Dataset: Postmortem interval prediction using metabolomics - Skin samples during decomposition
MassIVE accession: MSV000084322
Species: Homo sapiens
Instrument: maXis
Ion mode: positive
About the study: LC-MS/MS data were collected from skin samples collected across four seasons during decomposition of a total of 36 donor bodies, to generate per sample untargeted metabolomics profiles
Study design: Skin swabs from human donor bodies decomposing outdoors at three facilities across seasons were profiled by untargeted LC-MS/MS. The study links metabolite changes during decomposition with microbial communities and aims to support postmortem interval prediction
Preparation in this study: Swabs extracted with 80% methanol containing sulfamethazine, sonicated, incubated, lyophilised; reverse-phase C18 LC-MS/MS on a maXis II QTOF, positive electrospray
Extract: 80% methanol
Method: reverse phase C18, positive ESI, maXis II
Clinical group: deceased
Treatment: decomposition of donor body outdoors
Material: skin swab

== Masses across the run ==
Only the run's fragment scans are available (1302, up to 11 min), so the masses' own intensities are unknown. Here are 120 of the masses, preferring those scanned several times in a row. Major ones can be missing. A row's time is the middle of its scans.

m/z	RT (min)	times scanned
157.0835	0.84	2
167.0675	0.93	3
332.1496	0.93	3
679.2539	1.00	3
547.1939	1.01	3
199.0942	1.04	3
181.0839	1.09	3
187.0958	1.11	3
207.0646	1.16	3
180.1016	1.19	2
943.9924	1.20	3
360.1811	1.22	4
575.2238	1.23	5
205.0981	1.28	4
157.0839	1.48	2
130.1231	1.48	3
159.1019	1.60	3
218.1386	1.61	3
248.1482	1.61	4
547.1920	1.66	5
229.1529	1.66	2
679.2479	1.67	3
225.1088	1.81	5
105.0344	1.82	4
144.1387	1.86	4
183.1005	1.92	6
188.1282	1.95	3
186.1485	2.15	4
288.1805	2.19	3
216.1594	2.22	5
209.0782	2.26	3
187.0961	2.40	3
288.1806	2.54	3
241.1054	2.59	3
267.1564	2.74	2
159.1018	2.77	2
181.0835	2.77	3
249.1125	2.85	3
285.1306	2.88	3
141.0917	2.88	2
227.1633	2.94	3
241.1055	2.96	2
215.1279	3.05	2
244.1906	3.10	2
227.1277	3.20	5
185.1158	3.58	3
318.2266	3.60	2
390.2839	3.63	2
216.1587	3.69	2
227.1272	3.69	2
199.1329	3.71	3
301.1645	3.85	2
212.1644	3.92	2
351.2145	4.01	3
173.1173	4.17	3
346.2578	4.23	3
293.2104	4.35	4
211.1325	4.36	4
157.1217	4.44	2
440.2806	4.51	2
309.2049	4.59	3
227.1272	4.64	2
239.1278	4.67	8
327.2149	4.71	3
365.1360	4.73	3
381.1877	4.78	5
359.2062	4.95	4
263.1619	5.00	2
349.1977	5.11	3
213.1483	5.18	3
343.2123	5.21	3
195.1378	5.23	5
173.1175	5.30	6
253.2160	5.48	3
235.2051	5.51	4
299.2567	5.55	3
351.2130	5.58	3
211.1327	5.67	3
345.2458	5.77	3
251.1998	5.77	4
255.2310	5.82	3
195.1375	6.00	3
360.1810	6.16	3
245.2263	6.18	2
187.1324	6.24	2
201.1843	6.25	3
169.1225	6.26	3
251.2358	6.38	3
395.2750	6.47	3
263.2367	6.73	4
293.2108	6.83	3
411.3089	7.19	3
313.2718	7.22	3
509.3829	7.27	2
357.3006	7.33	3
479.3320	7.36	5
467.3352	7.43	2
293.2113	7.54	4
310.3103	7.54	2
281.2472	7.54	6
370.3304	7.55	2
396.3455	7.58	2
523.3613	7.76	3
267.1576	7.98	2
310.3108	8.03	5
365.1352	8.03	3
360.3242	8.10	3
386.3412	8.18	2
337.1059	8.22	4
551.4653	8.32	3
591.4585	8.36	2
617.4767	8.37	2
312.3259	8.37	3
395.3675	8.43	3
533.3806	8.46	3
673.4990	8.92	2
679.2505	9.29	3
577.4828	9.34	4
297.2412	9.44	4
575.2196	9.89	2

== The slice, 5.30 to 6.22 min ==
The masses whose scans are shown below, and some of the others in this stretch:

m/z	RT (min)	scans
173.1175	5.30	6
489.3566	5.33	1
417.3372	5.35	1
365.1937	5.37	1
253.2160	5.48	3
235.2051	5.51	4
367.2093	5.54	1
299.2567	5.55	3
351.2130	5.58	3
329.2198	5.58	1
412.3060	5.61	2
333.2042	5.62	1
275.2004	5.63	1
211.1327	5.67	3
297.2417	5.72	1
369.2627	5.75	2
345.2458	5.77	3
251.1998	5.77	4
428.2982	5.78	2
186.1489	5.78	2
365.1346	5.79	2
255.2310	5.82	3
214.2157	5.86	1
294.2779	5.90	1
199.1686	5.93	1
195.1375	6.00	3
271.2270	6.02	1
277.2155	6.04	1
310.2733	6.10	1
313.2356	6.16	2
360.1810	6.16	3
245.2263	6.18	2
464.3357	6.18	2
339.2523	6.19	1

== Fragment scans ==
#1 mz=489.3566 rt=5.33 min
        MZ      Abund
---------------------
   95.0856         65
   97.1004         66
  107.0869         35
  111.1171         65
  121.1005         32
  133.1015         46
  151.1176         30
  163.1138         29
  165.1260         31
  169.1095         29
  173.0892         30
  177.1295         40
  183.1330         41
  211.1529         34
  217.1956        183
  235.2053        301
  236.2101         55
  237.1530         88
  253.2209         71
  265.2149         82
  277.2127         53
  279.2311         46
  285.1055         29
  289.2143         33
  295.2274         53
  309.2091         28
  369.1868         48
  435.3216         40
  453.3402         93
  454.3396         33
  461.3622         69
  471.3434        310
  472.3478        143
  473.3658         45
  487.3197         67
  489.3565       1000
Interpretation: The ion is C30H49O5+. (p = 0.92).
Peak assignments: 95.0856: C7H11+; 97.1004: C7H13+; 107.0869: C8H11+; 111.1171: C8H15+; 121.1005: C9H13+; 133.1015: C10H13+; 165.1260: C11H17O+; 177.1295: C12H17O+; 217.1956: C16H25+; 235.2053: C16H27O+; 265.2149: C17H29O2+; 279.2311: C18H31O2+; 289.2143: C19H29O2+; 295.2274: C18H31O3+; 309.2091: C18H29O4+; 435.3216: C30H43O2+; 453.3402: C30H45O3+; 461.3622: C29H49O4+; 471.3434: C30H47O4+; 489.3565: C30H49O5+ precursor

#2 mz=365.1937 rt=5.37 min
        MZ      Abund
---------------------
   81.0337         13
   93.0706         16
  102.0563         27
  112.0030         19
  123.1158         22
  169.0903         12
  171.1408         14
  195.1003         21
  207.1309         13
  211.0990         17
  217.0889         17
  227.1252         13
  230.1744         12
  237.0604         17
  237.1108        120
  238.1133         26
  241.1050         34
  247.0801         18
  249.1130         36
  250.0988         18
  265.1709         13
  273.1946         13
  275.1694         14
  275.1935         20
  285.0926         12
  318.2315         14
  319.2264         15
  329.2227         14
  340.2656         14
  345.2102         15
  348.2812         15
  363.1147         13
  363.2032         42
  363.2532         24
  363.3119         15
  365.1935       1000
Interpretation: Fragments with one fitting formula: 112.0030 C4H2NO3+, 102.0563 C4H8NO2+, 93.0706 C7H9+.

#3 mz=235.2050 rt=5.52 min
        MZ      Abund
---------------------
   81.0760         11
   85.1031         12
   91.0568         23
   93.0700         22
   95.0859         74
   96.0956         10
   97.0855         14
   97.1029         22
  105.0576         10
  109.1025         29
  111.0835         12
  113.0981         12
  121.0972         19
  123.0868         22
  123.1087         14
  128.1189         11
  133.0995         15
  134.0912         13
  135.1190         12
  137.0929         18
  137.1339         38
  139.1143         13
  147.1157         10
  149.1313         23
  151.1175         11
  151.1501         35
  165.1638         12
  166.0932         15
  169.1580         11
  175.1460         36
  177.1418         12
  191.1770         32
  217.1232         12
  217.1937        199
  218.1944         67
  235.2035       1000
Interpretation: The ion is C16H27O+. (p = 0.94).
Peak assignments: 93.0700: C7H9+; 95.0859: C7H11+; 97.1029: C7H13+; 109.1025: C8H13+; 133.0995: C10H13+; 137.1339: C10H17+; 147.1157: C11H15+; 149.1313: C11H17+; 165.1638: C12H21+; 169.1580: C11H21O+; 217.1937: C16H25+; 235.2035: C16H27O+ precursor

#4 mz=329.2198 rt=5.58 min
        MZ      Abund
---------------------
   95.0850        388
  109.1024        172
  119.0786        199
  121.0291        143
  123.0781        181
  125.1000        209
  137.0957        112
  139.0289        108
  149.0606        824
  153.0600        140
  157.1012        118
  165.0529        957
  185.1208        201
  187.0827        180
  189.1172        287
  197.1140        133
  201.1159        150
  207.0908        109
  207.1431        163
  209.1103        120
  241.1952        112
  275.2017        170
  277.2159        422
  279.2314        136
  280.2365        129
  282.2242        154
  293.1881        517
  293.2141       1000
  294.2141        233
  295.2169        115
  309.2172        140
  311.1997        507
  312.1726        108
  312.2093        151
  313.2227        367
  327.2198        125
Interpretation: Neutral losses: HF to 309.2172. Fragments with one fitting formula: 109.1024 C8H13+.

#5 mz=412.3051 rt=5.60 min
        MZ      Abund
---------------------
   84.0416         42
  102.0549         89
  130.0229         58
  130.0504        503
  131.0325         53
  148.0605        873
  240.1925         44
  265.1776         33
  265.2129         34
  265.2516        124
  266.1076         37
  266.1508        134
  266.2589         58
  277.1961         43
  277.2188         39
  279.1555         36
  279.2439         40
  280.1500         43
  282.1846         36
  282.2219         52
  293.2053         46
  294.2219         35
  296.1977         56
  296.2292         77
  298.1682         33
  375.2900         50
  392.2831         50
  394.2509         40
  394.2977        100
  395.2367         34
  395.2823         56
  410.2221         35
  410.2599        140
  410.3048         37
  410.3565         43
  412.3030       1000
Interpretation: Ion C23H42NO5+, likely [M+H]+ of C23H41NO5; structure open. (p = 0.99).
Peak assignments: 102.0549: C4H8NO2+; 130.0504: C5H8NO3+; 131.0325: C5H7O4+; 148.0605: C5H10NO4+; 265.2516: C18H33O+; 277.2188: C18H29O2+; 282.2219: C20H28N+; 394.2977: C23H40NO4+; 395.2823: C23H39O5+; 412.3030: C23H42NO5+ precursor

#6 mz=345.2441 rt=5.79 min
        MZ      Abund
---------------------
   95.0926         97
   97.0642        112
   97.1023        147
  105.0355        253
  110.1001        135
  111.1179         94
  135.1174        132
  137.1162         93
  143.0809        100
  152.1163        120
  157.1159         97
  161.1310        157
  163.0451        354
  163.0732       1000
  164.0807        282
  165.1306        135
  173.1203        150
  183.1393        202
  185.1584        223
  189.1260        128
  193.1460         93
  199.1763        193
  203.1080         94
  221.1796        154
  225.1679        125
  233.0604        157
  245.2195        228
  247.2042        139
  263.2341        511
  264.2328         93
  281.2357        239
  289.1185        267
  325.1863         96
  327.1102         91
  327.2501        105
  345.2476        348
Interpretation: Fragments with one fitting formula: 135.1174 C10H15+, 111.1179 C8H15+, 97.1023 C7H13+.

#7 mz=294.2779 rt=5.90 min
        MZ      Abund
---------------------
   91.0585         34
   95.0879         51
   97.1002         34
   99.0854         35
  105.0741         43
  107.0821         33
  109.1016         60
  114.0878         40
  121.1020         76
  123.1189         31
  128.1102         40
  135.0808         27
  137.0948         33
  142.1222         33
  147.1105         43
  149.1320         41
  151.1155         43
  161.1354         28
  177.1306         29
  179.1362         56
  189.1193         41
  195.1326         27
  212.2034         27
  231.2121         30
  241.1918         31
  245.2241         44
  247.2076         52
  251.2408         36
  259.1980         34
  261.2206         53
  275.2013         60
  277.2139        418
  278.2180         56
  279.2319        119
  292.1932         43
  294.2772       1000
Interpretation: Fragments with one fitting formula: 121.1020 C9H13+, 109.1016 C8H13+, 97.1002 C7H13+.

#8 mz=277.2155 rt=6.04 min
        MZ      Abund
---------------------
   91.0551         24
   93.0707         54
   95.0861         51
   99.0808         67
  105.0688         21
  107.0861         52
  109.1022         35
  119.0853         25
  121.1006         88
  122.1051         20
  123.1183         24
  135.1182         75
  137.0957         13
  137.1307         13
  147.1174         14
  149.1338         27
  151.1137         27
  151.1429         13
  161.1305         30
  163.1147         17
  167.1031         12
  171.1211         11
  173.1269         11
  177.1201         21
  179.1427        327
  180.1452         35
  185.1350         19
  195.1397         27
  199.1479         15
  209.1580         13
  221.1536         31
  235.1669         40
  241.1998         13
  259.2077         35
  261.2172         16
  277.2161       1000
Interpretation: The ion is C18H29O2+. (p = 1.00).
Peak assignments: 91.0551: C7H7+; 93.0707: C7H9+; 95.0861: C7H11+; 99.0808: C6H11O+; 105.0688: C8H9+; 107.0861: C8H11+; 109.1022: C8H13+; 119.0853: C9H11+; 121.1006: C9H13+; 123.1183: C9H15+; 135.1182: C10H15+; 147.1174: C11H15+; 149.1338: C11H17+; 179.1427: C12H19O+; 195.1397: C12H19O2+; 199.1479: C15H19+; 221.1536: C14H21O2+; 235.1669: C15H23O2+; 259.2077: C18H27O+; 277.2161: C18H29O2+ precursor

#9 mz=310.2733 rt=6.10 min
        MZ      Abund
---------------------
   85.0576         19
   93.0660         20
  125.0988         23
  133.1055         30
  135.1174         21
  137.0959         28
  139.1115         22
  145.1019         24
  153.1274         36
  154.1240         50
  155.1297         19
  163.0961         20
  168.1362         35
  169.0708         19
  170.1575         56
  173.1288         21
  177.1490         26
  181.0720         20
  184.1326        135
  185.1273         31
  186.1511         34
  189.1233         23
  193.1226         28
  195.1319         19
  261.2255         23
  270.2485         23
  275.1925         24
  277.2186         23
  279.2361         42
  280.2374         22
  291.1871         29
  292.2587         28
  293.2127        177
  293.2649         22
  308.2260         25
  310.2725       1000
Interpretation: Best ion formula, uncertain: C19H36NO2+.

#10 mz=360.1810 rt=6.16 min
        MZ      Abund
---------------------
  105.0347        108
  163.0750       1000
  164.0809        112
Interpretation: [M+NH4]+ of C20H22O5; best candidate, uncertain: Di(propylene glycol) dibenzoate, CC(COCC(C)OC(=O)c1ccccc1)OC(=O)c1ccccc1. (p = 0.62). Likely class: Benzene and substituted derivatives.
Structure candidates for C20H22O5 [M+NH4]+, most likely first: Di(propylene glycol) dibenzoate, CC(COCC(C)OC(=O)c1ccccc1)OC(=O)c1ccccc1, p=0.62; 2-(2-benzoyloxypropoxy)propyl benzoate, CC(COC(=O)c1ccccc1)OCC(C)OC(=O)c1ccccc1, p=0.14; 2-(1-benzoyloxypropan-2-yloxy)propyl benzoate, CC(COC(=O)c1ccccc1)OC(C)COC(=O)c1ccccc1, p=0.06; 3-(3-benzoyloxypropoxy)propyl benzoate, O=C(OCCCOCCCOC(=O)c1ccccc1)c1ccccc1, p=0.04; not listed, p=0.14
Peak assignments: 105.0347: C7H5O+; 163.0750: C10H11O2+

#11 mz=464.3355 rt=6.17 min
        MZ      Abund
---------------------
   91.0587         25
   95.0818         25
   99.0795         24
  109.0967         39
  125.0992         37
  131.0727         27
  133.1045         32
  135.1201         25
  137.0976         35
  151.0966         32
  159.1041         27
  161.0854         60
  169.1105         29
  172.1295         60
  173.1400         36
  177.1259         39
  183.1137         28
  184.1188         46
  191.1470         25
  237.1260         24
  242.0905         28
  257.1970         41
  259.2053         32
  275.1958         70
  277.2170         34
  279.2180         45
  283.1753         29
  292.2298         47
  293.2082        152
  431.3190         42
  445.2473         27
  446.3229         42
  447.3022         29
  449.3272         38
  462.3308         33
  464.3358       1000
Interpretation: Neutral losses: H2O to 446.3229. Fragments with one fitting formula: 137.0976 C9H13O+.

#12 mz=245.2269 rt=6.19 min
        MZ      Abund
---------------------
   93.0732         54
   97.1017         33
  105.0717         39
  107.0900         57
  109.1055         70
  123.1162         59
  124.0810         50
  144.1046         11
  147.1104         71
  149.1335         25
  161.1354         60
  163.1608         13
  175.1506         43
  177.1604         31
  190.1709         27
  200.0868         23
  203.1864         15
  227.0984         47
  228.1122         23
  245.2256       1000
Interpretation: The ion at 123.1162 would be the monomer if this is a proton-bound dimer. Fragments with one fitting formula: 149.1335 C11H17+, 97.1017 C7H13+.

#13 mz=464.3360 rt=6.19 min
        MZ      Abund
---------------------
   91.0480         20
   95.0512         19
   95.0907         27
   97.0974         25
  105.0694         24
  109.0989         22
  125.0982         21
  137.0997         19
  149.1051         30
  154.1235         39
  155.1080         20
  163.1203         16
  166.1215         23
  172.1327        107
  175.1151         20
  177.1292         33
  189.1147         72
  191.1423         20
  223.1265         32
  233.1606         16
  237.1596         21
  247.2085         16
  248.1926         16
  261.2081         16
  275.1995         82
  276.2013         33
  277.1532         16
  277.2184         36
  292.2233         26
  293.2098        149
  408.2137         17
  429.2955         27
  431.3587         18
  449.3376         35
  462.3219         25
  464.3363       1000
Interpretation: Tentative formulas, best first: C27H46NO5+, score 0.53. The first would be C27H45NO5 as [M+H]+. Under C27H46NO5+: assigned product ions: 429.2955 C27H41O4+, 293.2098 C18H29O3+, 277.2184 C18H29O2+, 275.1995 C18H27O2+, 261.2081 C14H29O4+, 247.2085 C17H27O+, 191.1423 C13H19O+, 177.1292 C12H17O+, 172.1327 C9H18NO2+, 166.1215 C10H16NO+, 155.1080 C9H15O2+, 154.1235 C9H16NO+, 105.0694 C8H9+.

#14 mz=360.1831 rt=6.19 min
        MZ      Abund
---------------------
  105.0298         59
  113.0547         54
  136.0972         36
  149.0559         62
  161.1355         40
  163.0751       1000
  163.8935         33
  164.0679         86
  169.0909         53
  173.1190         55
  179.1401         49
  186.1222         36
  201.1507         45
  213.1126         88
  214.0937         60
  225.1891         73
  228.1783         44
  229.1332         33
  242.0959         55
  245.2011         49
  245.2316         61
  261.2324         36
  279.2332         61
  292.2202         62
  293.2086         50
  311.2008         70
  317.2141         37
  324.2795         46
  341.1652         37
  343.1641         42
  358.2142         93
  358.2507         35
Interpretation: [M+NH4]+ of C20H22O5; a weak lead is Di(propylene glycol) dibenzoate, CC(COCC(C)OC(=O)c1ccccc1)OC(=O)c1ccccc1 or something close to it. (p = 0.61). Likely class: Benzene and substituted derivatives. This scan alone may not settle the call.
Structure candidates for C20H22O5 [M+NH4]+, most likely first: Di(propylene glycol) dibenzoate, CC(COCC(C)OC(=O)c1ccccc1)OC(=O)c1ccccc1, p=0.25; 2-(2-benzoyloxypropoxy)propyl benzoate, CC(COC(=O)c1ccccc1)OCC(C)OC(=O)c1ccccc1, p=0.10; 3-(3-benzoyloxypropoxy)propyl benzoate, O=C(OCCCOCCCOC(=O)c1ccccc1)c1ccccc1, p=0.07; 2-(1-benzoyloxypropan-2-yloxy)propyl benzoate, CC(COC(=O)c1ccccc1)OC(C)COC(=O)c1ccccc1, p=0.06; not listed, p=0.52
Peak assignments: 163.0751: C10H11O2+; 173.1190: C9H17O3+; 213.1126: C11H17O4+; 242.0959: C18H12N+

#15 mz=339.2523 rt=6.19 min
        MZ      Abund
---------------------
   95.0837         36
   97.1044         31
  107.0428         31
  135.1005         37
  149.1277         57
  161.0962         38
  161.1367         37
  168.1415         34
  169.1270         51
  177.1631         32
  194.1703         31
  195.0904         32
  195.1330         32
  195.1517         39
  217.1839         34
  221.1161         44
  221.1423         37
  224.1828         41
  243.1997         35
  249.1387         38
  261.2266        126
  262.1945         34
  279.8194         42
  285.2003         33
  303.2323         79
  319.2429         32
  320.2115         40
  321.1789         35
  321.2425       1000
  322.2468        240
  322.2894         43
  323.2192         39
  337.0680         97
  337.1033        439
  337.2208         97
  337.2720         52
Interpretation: Ion C20H35O4+, likely [M+H]+ of C20H34O4; structure open. (p = 0.71).
Peak assignments: 303.2323: C20H31O2+; 321.2425: C20H33O3+

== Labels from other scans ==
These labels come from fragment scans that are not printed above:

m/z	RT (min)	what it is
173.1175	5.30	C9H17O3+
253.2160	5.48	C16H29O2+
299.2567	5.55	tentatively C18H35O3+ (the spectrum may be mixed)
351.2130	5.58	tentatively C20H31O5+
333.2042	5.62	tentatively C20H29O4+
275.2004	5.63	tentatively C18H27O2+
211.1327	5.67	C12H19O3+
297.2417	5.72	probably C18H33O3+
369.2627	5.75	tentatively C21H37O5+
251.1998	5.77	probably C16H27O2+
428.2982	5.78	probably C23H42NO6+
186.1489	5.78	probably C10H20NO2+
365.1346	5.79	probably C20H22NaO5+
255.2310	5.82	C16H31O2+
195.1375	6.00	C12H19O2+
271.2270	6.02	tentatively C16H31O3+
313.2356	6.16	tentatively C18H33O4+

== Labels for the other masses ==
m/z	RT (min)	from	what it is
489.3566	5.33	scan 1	C30H49O5+
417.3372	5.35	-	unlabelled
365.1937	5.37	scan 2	unlabelled
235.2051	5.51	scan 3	C16H27O+
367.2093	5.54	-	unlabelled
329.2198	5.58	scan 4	unlabelled
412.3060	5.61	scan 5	probably C23H41NO5 [M+H]+
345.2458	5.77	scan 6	unlabelled
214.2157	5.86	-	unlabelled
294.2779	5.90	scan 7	unlabelled
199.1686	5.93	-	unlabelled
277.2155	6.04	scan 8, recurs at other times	C18H29O2+ (perhaps background, or a peak's tail)
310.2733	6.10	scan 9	tentatively C19H36NO2+
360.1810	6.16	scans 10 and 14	tentatively Di(propylene glycol) dibenzoate, C20H22O5 [M+NH4]+, usually a lab contaminant
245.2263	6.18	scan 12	unlabelled
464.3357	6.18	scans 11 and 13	unlabelled
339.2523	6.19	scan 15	probably C20H34O4 [M+H]+